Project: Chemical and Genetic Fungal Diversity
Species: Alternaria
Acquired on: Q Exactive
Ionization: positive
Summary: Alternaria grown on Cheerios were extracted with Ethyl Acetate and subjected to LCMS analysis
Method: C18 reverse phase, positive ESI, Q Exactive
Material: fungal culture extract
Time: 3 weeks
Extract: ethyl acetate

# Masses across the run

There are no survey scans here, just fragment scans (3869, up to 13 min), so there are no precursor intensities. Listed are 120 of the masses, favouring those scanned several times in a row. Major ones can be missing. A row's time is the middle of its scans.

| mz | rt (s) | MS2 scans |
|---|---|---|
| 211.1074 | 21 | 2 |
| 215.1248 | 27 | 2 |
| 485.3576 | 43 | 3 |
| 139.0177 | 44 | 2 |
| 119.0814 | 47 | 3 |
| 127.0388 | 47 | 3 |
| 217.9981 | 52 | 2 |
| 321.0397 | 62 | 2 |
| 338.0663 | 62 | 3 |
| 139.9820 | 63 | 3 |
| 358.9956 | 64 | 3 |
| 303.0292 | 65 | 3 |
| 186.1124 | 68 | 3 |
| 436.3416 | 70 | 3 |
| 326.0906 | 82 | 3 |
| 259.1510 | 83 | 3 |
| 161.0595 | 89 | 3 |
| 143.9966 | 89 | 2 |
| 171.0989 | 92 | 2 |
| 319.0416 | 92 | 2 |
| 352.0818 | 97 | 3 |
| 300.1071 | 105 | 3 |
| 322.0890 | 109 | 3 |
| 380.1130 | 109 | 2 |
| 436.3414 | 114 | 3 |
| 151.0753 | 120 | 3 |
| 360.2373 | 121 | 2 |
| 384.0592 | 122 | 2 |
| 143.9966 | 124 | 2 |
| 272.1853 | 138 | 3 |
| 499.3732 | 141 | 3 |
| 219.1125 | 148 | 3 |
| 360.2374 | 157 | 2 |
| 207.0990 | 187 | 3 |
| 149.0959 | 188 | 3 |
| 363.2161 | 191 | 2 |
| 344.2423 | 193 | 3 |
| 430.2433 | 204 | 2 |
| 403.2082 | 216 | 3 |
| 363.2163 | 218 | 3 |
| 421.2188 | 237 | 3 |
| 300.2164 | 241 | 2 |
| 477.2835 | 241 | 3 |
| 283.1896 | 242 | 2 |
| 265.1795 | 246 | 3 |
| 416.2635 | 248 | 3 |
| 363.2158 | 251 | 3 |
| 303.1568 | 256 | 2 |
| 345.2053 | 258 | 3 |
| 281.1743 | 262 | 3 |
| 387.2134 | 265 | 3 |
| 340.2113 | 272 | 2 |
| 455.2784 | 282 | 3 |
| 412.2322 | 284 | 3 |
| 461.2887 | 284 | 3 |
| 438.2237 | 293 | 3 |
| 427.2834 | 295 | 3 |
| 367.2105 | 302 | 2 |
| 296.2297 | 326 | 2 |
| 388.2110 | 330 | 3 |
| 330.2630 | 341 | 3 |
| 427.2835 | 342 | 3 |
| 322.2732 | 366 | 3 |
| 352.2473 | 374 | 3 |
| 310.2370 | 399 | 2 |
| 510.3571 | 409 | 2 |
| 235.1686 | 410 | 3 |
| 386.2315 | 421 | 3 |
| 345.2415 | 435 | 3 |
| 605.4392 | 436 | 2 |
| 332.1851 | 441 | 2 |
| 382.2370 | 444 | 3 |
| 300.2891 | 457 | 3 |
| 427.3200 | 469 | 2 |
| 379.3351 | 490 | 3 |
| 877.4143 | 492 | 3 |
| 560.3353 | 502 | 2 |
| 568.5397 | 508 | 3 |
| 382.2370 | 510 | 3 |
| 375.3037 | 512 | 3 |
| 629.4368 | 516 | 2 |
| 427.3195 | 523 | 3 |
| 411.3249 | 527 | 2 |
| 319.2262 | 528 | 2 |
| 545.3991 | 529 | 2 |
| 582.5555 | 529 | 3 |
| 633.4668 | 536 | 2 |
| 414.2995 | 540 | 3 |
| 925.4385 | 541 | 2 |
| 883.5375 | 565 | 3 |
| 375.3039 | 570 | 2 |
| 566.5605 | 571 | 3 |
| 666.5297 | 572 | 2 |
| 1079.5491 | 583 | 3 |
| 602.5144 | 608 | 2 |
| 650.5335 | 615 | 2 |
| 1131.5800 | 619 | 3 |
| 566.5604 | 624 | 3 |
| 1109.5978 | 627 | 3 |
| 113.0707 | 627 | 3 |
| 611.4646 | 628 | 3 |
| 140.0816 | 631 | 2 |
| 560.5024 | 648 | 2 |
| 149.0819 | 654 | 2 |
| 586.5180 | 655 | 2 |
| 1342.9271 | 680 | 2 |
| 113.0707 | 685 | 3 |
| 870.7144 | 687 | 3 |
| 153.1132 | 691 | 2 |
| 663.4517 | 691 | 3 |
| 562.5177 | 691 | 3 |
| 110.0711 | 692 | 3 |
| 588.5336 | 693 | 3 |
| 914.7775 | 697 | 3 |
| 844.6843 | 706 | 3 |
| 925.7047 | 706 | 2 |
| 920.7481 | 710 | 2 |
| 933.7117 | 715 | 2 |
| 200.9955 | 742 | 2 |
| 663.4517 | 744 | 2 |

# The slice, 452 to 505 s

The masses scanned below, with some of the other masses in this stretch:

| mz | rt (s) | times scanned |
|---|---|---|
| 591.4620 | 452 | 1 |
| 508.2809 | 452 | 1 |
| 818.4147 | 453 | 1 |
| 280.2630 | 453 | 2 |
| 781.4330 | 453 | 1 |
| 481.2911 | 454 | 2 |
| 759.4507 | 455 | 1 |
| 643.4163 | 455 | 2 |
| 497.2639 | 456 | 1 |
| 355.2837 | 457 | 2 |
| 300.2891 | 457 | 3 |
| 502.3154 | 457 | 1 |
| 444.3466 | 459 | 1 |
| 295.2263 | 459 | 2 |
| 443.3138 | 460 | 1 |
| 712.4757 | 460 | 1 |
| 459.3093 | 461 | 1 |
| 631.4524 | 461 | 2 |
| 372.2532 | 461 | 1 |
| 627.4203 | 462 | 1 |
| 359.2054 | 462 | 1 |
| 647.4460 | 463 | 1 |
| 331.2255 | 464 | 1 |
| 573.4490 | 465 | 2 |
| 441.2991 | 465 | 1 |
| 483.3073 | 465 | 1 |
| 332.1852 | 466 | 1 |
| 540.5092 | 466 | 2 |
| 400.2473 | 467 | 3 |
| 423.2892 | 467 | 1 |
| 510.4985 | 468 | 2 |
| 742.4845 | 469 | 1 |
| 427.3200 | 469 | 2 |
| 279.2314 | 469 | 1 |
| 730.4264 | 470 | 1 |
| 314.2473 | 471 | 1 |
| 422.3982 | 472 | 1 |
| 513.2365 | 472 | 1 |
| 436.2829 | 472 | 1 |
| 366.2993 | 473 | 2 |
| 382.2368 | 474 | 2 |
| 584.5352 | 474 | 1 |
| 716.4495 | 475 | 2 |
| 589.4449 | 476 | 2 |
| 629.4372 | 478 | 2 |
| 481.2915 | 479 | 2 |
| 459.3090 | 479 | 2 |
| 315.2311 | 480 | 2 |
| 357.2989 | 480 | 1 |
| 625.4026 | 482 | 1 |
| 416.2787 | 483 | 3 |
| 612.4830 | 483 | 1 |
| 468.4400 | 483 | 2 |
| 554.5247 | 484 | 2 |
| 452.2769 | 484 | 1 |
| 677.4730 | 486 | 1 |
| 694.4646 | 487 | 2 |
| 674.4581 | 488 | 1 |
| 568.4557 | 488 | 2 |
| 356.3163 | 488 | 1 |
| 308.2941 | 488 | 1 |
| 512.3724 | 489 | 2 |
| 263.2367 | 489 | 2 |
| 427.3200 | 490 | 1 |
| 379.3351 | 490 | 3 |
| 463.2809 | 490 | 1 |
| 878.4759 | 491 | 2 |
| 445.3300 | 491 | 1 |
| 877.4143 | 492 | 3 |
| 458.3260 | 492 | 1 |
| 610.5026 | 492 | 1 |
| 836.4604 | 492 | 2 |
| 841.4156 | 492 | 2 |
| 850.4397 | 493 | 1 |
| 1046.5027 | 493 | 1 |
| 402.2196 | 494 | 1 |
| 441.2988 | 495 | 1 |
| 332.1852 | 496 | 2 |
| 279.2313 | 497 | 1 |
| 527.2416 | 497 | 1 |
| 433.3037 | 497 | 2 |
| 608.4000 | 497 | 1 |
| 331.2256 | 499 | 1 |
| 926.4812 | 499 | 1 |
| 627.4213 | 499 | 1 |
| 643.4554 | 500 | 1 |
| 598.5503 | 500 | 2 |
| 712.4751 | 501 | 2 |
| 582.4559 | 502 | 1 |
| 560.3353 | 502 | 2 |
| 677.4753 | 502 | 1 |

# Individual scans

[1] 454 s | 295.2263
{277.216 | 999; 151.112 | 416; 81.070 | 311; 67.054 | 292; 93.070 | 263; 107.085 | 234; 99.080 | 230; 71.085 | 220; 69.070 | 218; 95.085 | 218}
Composition C18H31O3+; not identified further. Estimated probability 1.00. Class: Fatty Acyls.
Peaks:
  67.054 C5H7+
  69.070 C5H9+
  71.085 C5H11+
  81.070 C6H9+
  93.070 C7H9+
  95.085 C7H11+
  99.080 C6H11O+
  107.085 C8H11+
  151.112 C10H15O+
  277.216 C18H29O2+ (loss of H2O)

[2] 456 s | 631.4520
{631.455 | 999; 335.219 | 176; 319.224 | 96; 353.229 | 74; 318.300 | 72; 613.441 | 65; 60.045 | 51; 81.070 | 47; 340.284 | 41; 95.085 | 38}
C36H64NaO7+; most likely C36H64O7 as [M+Na]+. No structure assigned. Estimated probability 0.91.
Peaks:
  81.070 C6H9+
  95.085 C7H11+
  319.224 C18H32NaO3+
  335.219 C18H32NaO4+
  353.229 C18H34NaO5+
  613.441 C36H62NaO6+ (loss of H2O)
  631.455 precursor

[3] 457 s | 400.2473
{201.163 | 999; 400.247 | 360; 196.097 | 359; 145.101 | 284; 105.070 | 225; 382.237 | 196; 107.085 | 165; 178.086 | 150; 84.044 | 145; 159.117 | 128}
Neutral formula C24H33NO4 ([M+H]+); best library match Altersetin, SMILES CC=CC=CC1C=CC2CC(C)CCC2C1(C)C(O)=C1C(=O)C(C(C)O)N=C1O. Could also be CC=CC=CC1C=CC2CC(C)CCC2C1(C)C(=O)c1c(O)[nH]c(C(C)O)c1O. Class: Organoheterocyclic compounds > Pyrrolines.
Peaks:
  84.044 C4H6NO+
  105.070 C8H9+
  107.085 C8H11+
  145.101 C11H13+
  159.117 C12H15+
  178.086 C10H12NO2+
  196.097 C10H14NO3+
  201.163 C15H21+
  382.237 C24H32NO3+ (loss of H2O)
  400.247 precursor

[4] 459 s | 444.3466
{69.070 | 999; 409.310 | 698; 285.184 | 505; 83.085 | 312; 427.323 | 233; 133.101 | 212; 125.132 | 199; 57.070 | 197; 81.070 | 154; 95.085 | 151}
C28H46NO3+; most likely C28H42O3 as [M+NH4]+. No structure assigned. Estimated probability 0.97.
Candidates for C28H42O3 [M+NH4]+, with the chance of each:
  (14alpha,22e)-14-hydroxyergosta-7,22-diene-3,6-dione, CC(C)C(C)C=CC(C)C1CCC2(O)C3=CC(=O)C4CC(=O)CCC4(C)C3CCC12C: 0.10
  other: 0.90
Peaks:
  57.070 C4H9+
  69.070 C5H9+
  81.070 C6H9+
  83.085 C6H11+
  95.085 C7H11+
  125.132 C9H17+
  133.101 C10H13+
  285.184 C19H25O2+
  409.310 C28H41O2+ (loss of H2O + NH3)

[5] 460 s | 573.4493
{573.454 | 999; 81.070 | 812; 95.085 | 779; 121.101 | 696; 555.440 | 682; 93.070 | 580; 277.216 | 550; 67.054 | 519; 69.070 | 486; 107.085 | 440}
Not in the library, but it fragments like a known compound (CC(=O)OC(C)(C)C1CCC(C)(C2CCC3(C)C2CCC2C4(C)CCC(O)C(C)(C)C4CCC23C)O1) offset by +70.0419 = +C4H6O. Likely C36H60O5, observed as [M+H]+. The scaffold is a hypothesis.
Peaks:
  67.054 C5H7+
  69.070 C5H9+
  81.070 C6H9+
  93.070 C7H9+
  95.085 C7H11+
  107.085 C8H11+
  277.216 C18H29O2+
  555.440 C36H59O4+ (loss of H2O)
  573.454 precursor

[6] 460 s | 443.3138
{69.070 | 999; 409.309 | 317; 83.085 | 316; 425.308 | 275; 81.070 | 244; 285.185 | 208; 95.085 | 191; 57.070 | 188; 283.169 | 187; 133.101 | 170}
C28H43O4+; most likely C28H42O4 as [M+H]+. No structure assigned. Estimated probability 0.91.
Peaks:
  57.070 C4H9+
  69.070 C5H9+
  81.070 C6H9+
  83.085 C6H11+
  95.085 C7H11+
  133.101 C10H13+
  283.169 C19H23O2+
  285.185 C19H25O2+

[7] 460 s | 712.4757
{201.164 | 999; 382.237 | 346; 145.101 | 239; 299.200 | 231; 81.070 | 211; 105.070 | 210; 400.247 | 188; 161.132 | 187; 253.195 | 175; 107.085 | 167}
Small ions: 161.132 C12H17+, 145.101 C11H13+, 107.085 C8H11+, 105.070 C8H9+, 81.070 C6H9+. Tentative formulas, best first: C42H66NO8+ 0.22.

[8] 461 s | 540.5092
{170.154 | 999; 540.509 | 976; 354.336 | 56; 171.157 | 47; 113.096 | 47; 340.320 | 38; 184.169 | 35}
Ion formula probably C32H66N3O3+. Estimated probability 0.61.
Peaks:
  113.096 C7H13O+
  170.154 C10H20NO+
  354.336 C22H44NO2+
  540.509 precursor

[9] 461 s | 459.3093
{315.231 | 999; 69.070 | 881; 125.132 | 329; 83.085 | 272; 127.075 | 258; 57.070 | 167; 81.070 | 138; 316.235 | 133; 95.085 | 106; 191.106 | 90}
Composition C28H43O5+; not identified further. Estimated probability 0.98. Class: Prenol lipids.
Peaks:
  57.070 C4H9+
  69.070 C5H9+
  81.070 C6H9+
  83.085 C6H11+
  95.085 C7H11+
  125.132 C9H17+
  127.075 C7H11O2+
  191.106 C12H15O2+
  315.231 C21H31O2+

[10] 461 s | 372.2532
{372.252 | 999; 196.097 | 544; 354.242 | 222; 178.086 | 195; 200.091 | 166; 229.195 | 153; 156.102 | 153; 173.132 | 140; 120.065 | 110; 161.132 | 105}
C23H34NO3+; most likely C23H33NO3 as [M+H]+. No structure assigned. Estimated probability 0.92.
Peaks:
  120.065 C4H10NO3+
  156.102 C8H14NO2+
  161.132 C12H17+
  173.132 C13H17+
  178.086 C10H12NO2+
  196.097 C10H14NO3+
  229.195 C17H25+
  354.242 C23H32NO2+ (loss of H2O)
  372.252 precursor

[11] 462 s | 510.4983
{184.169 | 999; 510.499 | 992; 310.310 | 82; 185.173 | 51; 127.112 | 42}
C31H64N3O2+; most likely C31H63N3O2 as [M+H]+. No structure assigned. Estimated probability 0.98. Class: Fatty Acyls.
Candidates for C31H63N3O2 [M+H]+, with the chance of each:
  CCCCCCCCCCCCCCCC(=O)NCCCCNCCCNC(=O)CCCCCCC (in silico): 0.20
  other: 0.80
Peaks:
  127.112 C8H15O+
  184.169 C11H22NO+
  310.310 C20H40NO+
  510.499 precursor

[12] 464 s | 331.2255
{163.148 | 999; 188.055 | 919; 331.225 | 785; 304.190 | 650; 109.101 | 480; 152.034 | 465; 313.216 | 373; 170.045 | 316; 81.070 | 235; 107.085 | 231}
Composition C21H31O3+; not identified further. Estimated probability 0.97.
Peaks:
  81.070 C6H9+
  107.085 C8H11+
  109.101 C8H13+
  163.148 C12H19+
  313.216 C21H29O2+ (loss of H2O)
  331.225 precursor

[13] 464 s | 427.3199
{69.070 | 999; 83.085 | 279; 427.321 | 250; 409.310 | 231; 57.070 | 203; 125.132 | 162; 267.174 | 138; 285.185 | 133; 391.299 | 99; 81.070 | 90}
C28H43O3+; most likely C28H42O3 as [M+H]+. No structure assigned. Estimated probability 0.80. Class: Steroids and steroid derivatives.
Candidates for C28H42O3 [M+H]+, with the chance of each:
  5,8-Epidioxyergosta-6,9(11),22-trien-3-ol, CC(C)C(C)C=CC(C)C1CCC2C34C=CC5(CC(O)CCC5(C)C3=CCC12C)OO4: 0.07
  CC(C)C(C)C=CC(C)C1CCC2C3C(=O)C4OC45CC(O)CCC5(C)C3=CCC12C: 0.06
  other: 0.87
Peaks:
  57.070 C4H9+
  69.070 C5H9+
  81.070 C6H9+
  83.085 C6H11+
  125.132 C9H17+
  267.174 C19H23O+
  285.185 C19H25O2+
  391.299 C28H39O+ (loss of 2 H2O)
  409.310 C28H41O2+ (loss of H2O)
  427.321 precursor

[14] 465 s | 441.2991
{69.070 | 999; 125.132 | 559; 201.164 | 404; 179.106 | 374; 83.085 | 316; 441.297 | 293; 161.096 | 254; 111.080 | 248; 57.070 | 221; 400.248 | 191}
Composition C28H41O4+; not identified further. Estimated probability 0.99.
Peaks:
  57.070 C4H9+
  69.070 C5H9+
  83.085 C6H11+
  111.080 C7H11O+
  125.132 C9H17+
  161.096 C11H13O+
  179.106 C11H15O2+
  201.164 C15H21+
  441.297 precursor

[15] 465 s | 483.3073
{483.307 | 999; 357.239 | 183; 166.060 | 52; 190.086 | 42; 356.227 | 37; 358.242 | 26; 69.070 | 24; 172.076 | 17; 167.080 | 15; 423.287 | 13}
Composition C28H44NaO5+; not identified further. Another ion of the same compound would help confirm this. Estimated probability 0.95.
Peaks:
  69.070 C5H9+
  357.239 C21H34NaO3+
  423.287 C26H40NaO3+ (loss of C2H4O2)
  483.307 precursor

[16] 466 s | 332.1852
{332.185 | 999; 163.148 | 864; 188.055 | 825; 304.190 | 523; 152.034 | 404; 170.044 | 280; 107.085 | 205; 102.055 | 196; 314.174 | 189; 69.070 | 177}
Composition C19H26NO4+; not identified further. Estimated probability 1.00.
Peaks:
  69.070 C5H9+
  102.055 C4H8NO2+
  107.085 C8H11+
  152.034 C7H6NO3+
  163.148 C12H19+
  170.044 C7H8NO4+
  304.190 C18H26NO3+ (loss of CO)
  314.174 C19H24NO3+ (loss of H2O)
  332.185 precursor

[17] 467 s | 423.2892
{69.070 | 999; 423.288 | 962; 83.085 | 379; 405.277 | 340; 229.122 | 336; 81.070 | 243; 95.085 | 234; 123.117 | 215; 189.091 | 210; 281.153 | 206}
Composition C28H39O3+; not identified further. Estimated probability 1.00.
Peaks:
  69.070 C5H9+
  81.070 C6H9+
  83.085 C6H11+
  95.085 C7H11+
  123.117 C9H15+
  189.091 C12H13O2+
  229.122 C15H17O2+
  281.153 C19H21O2+
  405.277 C28H37O2+ (loss of H2O)
  423.288 precursor

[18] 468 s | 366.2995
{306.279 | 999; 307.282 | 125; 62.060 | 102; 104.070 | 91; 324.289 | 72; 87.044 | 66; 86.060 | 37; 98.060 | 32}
C22H40NO3+; most likely C22H39NO3 as [M+H]+. No structure assigned. Estimated probability 0.84. Class: Fatty Acyls.
Candidates for C22H39NO3 [M+H]+, with the chance of each:
  CCCCCC=CCC=CCCCCCCCC(=O)NCCOC(C)=O (in silico): 0.22
  other: 0.78
Peaks:
  62.060 C2H8NO+
  87.044 C4H7O2+
  104.070 C4H10NO2+
  306.279 C20H36NO+ (loss of C2H4O2)
  324.289 C20H38NO2+ (loss of C2H2O)

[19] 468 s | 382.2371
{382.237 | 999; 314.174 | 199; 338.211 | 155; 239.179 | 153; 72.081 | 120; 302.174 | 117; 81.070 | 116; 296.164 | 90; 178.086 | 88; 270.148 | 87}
Composition C24H32NO3+; not identified further. Estimated probability 1.00.
Peaks:
  72.081 C4H10N+
  81.070 C6H9+
  178.086 C10H12NO2+
  239.179 C18H23+
  270.148 C17H20NO2+
  296.164 C19H22NO2+ (loss of C5H10O)
  302.174 C18H24NO3+ (loss of C6H8)
  314.174 C19H24NO3+ (loss of C5H8)
  338.211 C22H28NO2+ (loss of C2H4O)
  382.237 precursor

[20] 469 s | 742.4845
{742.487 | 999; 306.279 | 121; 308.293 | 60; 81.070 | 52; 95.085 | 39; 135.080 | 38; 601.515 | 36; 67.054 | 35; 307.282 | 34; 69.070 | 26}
Small ions: 135.080 C9H11O+, 95.085 C7H11+, 81.070 C6H9+, 69.070 C5H9+, 67.054 C5H7+. Tentative formulas, best first: C38H68N3O11+ 0.20.

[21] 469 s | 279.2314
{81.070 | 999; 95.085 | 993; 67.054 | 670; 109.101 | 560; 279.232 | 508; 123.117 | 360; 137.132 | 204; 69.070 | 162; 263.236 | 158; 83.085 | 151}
Composition C18H31O2+; not identified further. Estimated probability 1.00. Class: Fatty Acyls.
Peaks:
  67.054 C5H7+
  69.070 C5H9+
  81.070 C6H9+
  83.085 C6H11+
  95.085 C7H11+
  109.101 C8H13+
  123.117 C9H15+
  137.132 C10H17+
  279.232 precursor

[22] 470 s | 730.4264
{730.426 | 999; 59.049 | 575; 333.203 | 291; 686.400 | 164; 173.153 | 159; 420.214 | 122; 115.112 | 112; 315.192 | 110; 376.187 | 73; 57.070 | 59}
Small ions: 173.153 C10H21O2+, 115.112 C7H15O+, 59.049 C3H7O+, 57.070 C4H9+.

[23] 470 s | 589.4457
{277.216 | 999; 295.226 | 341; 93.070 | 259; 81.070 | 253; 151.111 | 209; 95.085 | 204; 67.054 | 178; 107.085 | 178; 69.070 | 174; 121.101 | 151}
Composition C36H61O6+; not identified further. Estimated probability 0.97.
Peaks:
  67.054 C5H7+
  69.070 C5H9+
  81.070 C6H9+
  93.070 C7H9+
  95.085 C7H11+
  107.085 C8H11+
  151.111 C10H15O+
  277.216 C18H29O2+
  295.226 C18H31O3+

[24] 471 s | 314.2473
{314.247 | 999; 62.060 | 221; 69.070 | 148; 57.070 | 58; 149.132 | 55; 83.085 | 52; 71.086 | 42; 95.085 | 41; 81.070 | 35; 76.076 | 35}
Level 4: C21H32NO+.
Peaks:
  57.070 C4H9+
  62.060 C2H8NO+
  69.070 C5H9+
  71.086 C5H11+
  76.076 C3H10NO+
  81.070 C6H9+
  83.085 C6H11+
  95.085 C7H11+
  149.132 C11H17+
  314.247 precursor

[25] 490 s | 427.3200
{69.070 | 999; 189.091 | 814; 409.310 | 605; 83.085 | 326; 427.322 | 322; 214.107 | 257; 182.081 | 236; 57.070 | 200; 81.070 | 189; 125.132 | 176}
The ion is best explained as C28H43O3+.
Peaks:
  57.070 C4H9+
  69.070 C5H9+
  81.070 C6H9+
  83.085 C6H11+
  125.132 C9H17+
  189.091 C12H13O2+
  409.310 C28H41O2+ (loss of H2O)
  427.322 precursor

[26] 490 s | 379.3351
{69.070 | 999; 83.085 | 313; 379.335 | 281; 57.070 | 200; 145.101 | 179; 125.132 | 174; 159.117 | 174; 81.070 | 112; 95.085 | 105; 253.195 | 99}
Composition C28H43+; not identified further. Estimated probability 1.00. Class: Steroids and steroid derivatives.
Candidates, with the chance of each:
  Ergosterol, CC(C)C(C)C=CC(C)C1CCC2C3=CC=C4CC(O)CCC4(C)C3CCC21C as [M+H-H2O]+: 0.26
  CC(C)C(C)C=CC(C)C1CCC2C3C(O)C=C4CC(O)CCC4(C)C3CCC12C as [M+H-2H2O]+: 0.08
  CC1=C(C=CC2=CCCC3(C)C2CCC3C(C)C=CC(C)C(C)C)CC(O)CC1 as [M+H-H2O]+: 0.04
  ergosta-7,22-diene-3beta,6beta-diol, CC(C)C(C)C=CC(C)C1CCC2C3=CC(O)C4CC(O)CCC4(C)C3CCC21C as [M+H-2H2O]+: 0.03
  other: 0.59
Peaks:
  57.070 C4H9+
  69.070 C5H9+
  81.070 C6H9+
  83.085 C6H11+
  95.085 C7H11+
  125.132 C9H17+
  145.101 C11H13+
  159.117 C12H15+
  253.195 C19H25+
  379.335 precursor

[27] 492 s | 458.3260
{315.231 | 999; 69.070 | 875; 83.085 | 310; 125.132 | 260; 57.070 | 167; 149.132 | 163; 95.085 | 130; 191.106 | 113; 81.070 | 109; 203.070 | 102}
C28H44NO4+; most likely C28H40O4 as [M+NH4]+. No structure assigned. Estimated probability 0.93.
Candidates for C28H40O4 [M+NH4]+, with the chance of each:
  Jiangxienone, CC(C)C(C)C=CC(C)C1CCC2C(=CC(=O)OC3(C)CCC=CC3=O)C(=O)CCC21C: 0.11
  other: 0.89
Peaks:
  57.070 C4H9+
  69.070 C5H9+
  81.070 C6H9+
  83.085 C6H11+
  95.085 C7H11+
  125.132 C9H17+
  149.132 C11H17+
  191.106 C12H15O2+
  203.070 C12H11O3+
  315.231 C21H31O2+

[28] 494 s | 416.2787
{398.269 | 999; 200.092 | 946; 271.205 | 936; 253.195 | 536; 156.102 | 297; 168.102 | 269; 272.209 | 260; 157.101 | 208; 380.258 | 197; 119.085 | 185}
C25H38NO4+; most likely C25H37NO4 as [M+H]+. No structure assigned. Estimated probability 0.98.
Candidates for C25H37NO4 [M+H]+, with the chance of each:
  CC1CC(C)C2C(C=CC(C3(C)OC3C)C2C(=O)C2=C(O)C(C(C)C)N(C)C2=O)C1: 0.35
  other: 0.65
Peaks:
  119.085 C9H11+
  156.102 C8H14NO2+
  157.101 C12H13+
  168.102 C9H14NO2+
  200.092 C9H14NO4+
  253.195 C19H25+
  271.205 C19H27O+
  380.258 C25H34NO2+ (loss of 2 H2O)
  398.269 C25H36NO3+ (loss of H2O)

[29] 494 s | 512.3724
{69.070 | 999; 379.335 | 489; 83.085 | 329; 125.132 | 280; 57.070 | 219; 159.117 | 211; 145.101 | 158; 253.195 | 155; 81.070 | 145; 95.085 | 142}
Ion formula probably C32H50NO4+. Estimated probability 0.60.
Peaks:
  57.070 C4H9+
  69.070 C5H9+
  81.070 C6H9+
  83.085 C6H11+
  95.085 C7H11+
  125.132 C9H17+
  145.101 C11H13+
  159.117 C12H15+
  253.195 C19H25+
  379.335 C28H43+

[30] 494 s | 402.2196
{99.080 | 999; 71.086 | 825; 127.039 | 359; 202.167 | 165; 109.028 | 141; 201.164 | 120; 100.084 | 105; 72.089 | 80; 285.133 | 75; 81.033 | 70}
Ion formula probably C20H33O8+. The selected precursor is its M+1 isotope peak. Estimated probability 0.68.

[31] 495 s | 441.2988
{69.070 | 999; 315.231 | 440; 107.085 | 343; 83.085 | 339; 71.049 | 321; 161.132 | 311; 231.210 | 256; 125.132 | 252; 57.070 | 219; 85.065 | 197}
Composition C28H41O4+; not identified further. Estimated probability 0.93.
Peaks:
  57.070 C4H9+
  69.070 C5H9+
  71.049 C4H7O+
  83.085 C6H11+
  85.065 C5H9O+
  107.085 C8H11+
  125.132 C9H17+
  161.132 C12H17+
  231.210 C17H27+
  315.231 C21H31O2+

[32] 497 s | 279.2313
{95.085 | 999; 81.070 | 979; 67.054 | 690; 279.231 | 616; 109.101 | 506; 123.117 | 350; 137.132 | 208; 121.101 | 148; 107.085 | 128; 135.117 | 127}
Composition C18H31O2+; not identified further. Estimated probability 1.00. Class: Fatty Acyls.
Peaks:
  67.054 C5H7+
  81.070 C6H9+
  95.085 C7H11+
  107.085 C8H11+
  109.101 C8H13+
  123.117 C9H15+
  135.117 C10H15+
  137.132 C10H17+
  279.231 precursor

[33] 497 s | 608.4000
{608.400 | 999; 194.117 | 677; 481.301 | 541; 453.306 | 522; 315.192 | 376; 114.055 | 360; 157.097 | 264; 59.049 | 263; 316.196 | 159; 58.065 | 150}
C31H54N5O7+; most likely C31H53N5O7 as [M+H]+. No structure assigned. Estimated probability 0.96. Class: Peptidomimetics.
Candidates for C31H53N5O7 [M+H]+, with the chance of each:
  CCC(C)C1NC(=O)C2CCCN2C(=O)C(C(C)CC)OC(=O)CCNC(=O)C(C)N(C)C(=O)C(C(C)CC)N(C)C1=O: 0.07
  CCC(C)C1N=C(O)C2CCCN2C(=O)C(CC(C)C)OC(=O)CCN=C(O)C(C)N(C)C(=O)C(C(C)CC)N(C)C1=O: 0.06
  other: 0.87
Peaks:
  58.065 C3H8N+
  59.049 C3H7O+
  114.055 C5H8NO2+
  157.097 C7H13N2O2+
  194.117 C11H16NO2+
  453.306 C23H41N4O5+
  481.301 C24H41N4O6+
  608.400 precursor

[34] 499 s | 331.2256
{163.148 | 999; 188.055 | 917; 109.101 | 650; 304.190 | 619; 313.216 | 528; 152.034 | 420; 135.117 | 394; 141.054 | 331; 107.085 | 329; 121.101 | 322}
Composition C21H31O3+; not identified further. Estimated probability 0.97.
Peaks:
  107.085 C8H11+
  109.101 C8H13+
  135.117 C10H15+
  141.054 C7H9O3+
  163.148 C12H19+
  313.216 C21H29O2+ (loss of H2O)

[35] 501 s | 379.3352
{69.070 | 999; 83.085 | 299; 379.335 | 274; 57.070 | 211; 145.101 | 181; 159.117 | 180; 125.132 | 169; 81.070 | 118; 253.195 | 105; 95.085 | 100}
Composition C28H43+; not identified further. Estimated probability 1.00. Class: Steroids and steroid derivatives.
Candidates, with the chance of each:
  Ergosterol, CC(C)C(C)C=CC(C)C1CCC2C3=CC=C4CC(O)CCC4(C)C3CCC21C as [M+H-H2O]+: 0.26
  CC(C)C(C)C=CC(C)C1CCC2C3C(O)C=C4CC(O)CCC4(C)C3CCC12C as [M+H-2H2O]+: 0.08
  CC1=C(C=CC2=CCCC3(C)C2CCC3C(C)C=CC(C)C(C)C)CC(O)CC1 as [M+H-H2O]+: 0.04
  ergosta-7,22-diene-3beta,6beta-diol, CC(C)C(C)C=CC(C)C1CCC2C3=CC(O)C4CC(O)CCC4(C)C3CCC21C as [M+H-2H2O]+: 0.03
  other: 0.59
Peaks:
  57.070 C4H9+
  69.070 C5H9+
  81.070 C6H9+
  83.085 C6H11+
  95.085 C7H11+
  125.132 C9H17+
  145.101 C11H13+
  159.117 C12H15+
  253.195 C19H25+
  379.335 precursor

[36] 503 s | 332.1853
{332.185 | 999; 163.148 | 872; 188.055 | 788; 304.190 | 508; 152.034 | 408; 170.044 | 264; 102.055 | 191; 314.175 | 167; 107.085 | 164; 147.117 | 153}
Composition C19H26NO4+; not identified further. Estimated probability 1.00.
Peaks:
  102.055 C4H8NO2+
  107.085 C8H11+
  147.117 C11H15+
  152.034 C7H6NO3+
  163.148 C12H19+
  170.044 C7H8NO4+
  304.190 C18H26NO3+ (loss of CO)
  314.175 C19H24NO3+ (loss of H2O)
  332.185 precursor

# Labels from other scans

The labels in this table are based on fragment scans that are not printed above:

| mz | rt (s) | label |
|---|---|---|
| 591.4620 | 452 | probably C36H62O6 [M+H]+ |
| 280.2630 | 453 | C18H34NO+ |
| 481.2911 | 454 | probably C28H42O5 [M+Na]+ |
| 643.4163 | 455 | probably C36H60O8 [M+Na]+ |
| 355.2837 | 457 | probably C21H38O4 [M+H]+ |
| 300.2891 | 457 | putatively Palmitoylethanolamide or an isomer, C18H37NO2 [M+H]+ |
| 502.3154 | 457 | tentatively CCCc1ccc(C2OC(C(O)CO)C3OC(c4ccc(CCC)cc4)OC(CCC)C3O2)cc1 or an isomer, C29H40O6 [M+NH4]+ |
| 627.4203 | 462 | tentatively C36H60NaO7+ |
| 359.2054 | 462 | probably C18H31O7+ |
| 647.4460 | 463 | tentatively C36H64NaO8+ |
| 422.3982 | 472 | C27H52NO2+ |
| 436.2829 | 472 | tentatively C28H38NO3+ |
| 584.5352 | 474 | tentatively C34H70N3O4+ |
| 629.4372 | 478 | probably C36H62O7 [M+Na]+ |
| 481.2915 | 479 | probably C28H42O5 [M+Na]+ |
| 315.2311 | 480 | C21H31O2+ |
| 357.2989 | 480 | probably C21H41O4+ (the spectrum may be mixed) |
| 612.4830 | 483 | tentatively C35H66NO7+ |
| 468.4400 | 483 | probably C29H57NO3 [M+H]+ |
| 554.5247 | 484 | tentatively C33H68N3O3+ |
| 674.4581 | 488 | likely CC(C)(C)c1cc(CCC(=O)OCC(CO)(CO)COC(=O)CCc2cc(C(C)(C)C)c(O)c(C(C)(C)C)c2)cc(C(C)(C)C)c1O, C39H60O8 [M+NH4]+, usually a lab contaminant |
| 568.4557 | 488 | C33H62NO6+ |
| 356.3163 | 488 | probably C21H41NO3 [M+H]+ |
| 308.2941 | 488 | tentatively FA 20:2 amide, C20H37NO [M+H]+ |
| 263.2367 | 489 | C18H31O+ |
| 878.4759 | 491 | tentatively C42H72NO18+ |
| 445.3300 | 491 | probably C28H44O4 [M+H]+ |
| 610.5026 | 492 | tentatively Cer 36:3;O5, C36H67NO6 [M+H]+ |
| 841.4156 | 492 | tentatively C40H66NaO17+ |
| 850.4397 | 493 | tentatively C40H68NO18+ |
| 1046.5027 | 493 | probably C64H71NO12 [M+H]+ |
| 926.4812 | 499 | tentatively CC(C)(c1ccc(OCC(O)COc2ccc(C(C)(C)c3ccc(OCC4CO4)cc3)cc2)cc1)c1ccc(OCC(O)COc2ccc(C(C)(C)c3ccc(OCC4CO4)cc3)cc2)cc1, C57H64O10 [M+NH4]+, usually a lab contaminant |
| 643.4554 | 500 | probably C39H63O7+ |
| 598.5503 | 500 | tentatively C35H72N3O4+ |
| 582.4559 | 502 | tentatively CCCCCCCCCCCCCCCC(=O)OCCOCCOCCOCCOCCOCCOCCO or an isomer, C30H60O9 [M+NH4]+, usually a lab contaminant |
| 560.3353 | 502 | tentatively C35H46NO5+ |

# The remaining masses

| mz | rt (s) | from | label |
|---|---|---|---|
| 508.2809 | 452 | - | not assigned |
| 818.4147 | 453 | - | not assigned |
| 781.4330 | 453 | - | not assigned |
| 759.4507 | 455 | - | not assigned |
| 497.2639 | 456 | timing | probably [M+K]+ of the molecule that gives 481.2911 (C28H42O5) |
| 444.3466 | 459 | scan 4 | probably C28H42O3 [M+NH4]+ |
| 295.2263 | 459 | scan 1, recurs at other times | C18H31O3+ (perhaps background, or a peak's tail) |
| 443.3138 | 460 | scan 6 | probably C28H42O4 [M+H]+ |
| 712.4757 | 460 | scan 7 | not assigned |
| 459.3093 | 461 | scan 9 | C28H43O5+ |
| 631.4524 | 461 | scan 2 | probably C36H64O7 [M+Na]+ |
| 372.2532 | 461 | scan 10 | probably C23H33NO3 [M+H]+ |
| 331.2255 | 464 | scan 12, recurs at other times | C21H31O3+ (perhaps background, or a peak's tail) |
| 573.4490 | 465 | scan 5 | probably C36H60O5 [M+H]+ |
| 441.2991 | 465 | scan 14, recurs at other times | C28H41O4+ (perhaps background, or a peak's tail) |
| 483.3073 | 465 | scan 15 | probably C28H44NaO5+ |
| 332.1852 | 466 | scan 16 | C19H26NO4+ |
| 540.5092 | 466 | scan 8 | tentatively C32H66N3O3+ |
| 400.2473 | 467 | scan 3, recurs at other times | putatively Altersetin or an isomer, C24H33NO4 [M+H]+ (perhaps background, or a peak's tail) |
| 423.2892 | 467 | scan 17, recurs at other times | C28H39O3+ (perhaps background, or a peak's tail) |
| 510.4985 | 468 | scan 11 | probably C31H63N3O2 [M+H]+ |
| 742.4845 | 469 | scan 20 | not assigned |
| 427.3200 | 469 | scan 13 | probably C28H42O3 [M+H]+ |
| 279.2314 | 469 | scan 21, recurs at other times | C18H31O2+ (perhaps background, or a peak's tail) |
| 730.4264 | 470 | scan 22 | not assigned |
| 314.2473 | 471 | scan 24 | C21H32NO+ |
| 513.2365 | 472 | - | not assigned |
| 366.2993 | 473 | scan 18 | probably C22H39NO3 [M+H]+ |
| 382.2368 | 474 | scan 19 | C24H32NO3+ |
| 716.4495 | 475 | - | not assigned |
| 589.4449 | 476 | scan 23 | C36H61O6+ |
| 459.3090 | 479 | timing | probably [M+H]+ of the molecule that gives 481.2915 (C28H42O5) |
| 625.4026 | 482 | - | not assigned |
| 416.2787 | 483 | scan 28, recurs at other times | probably C25H37NO4 [M+H]+ (perhaps background, or a peak's tail) |
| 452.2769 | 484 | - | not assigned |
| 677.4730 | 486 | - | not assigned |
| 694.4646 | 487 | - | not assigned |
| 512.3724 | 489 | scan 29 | tentatively C32H50NO4+ |
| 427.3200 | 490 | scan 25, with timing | probably [M+H-H2O]+ of the molecule that gives 445.3300 (C28H44O4) |
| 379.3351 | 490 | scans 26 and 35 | C28H43+ |
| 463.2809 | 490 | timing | probably [M+Na]+ of the molecule that gives 458.3260 (C28H40O4) |
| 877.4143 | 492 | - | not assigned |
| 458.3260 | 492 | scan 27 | probably C28H40O4 [M+NH4]+ |
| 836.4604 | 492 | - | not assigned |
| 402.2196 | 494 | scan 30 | perhaps an isotope peak of C20H33O8+ |
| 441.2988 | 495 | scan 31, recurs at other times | C28H41O4+ (perhaps background, or a peak's tail) |
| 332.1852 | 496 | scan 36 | C19H26NO4+ |
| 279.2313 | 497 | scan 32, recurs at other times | C18H31O2+ (perhaps background, or a peak's tail) |
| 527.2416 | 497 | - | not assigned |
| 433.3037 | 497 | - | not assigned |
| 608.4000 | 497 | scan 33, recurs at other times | probably C31H53N5O7 [M+H]+ (perhaps background, or a peak's tail) |
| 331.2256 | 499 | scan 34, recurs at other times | C21H31O3+ (perhaps background, or a peak's tail) |
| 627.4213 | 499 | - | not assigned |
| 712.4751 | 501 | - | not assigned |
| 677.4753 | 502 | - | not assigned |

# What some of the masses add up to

- At 454 s, 2 masses probably come from one molecule, C28H42O5: 481.2911 [M+Na]+ and 497.2639 [M+K]+.
- At 479 s, 2 masses probably come from one molecule, C28H42O5: 481.2915 [M+Na]+ and 459.3090 [M+H]+.
- At 491 s, 2 masses probably come from one molecule, C28H44O4: 445.3300 [M+H]+ and 427.3200 [M+H-H2O]+.
- At 492 s, 2 masses probably come from one molecule, C28H40O4: 458.3260 [M+NH4]+ and 463.2809 [M+Na]+.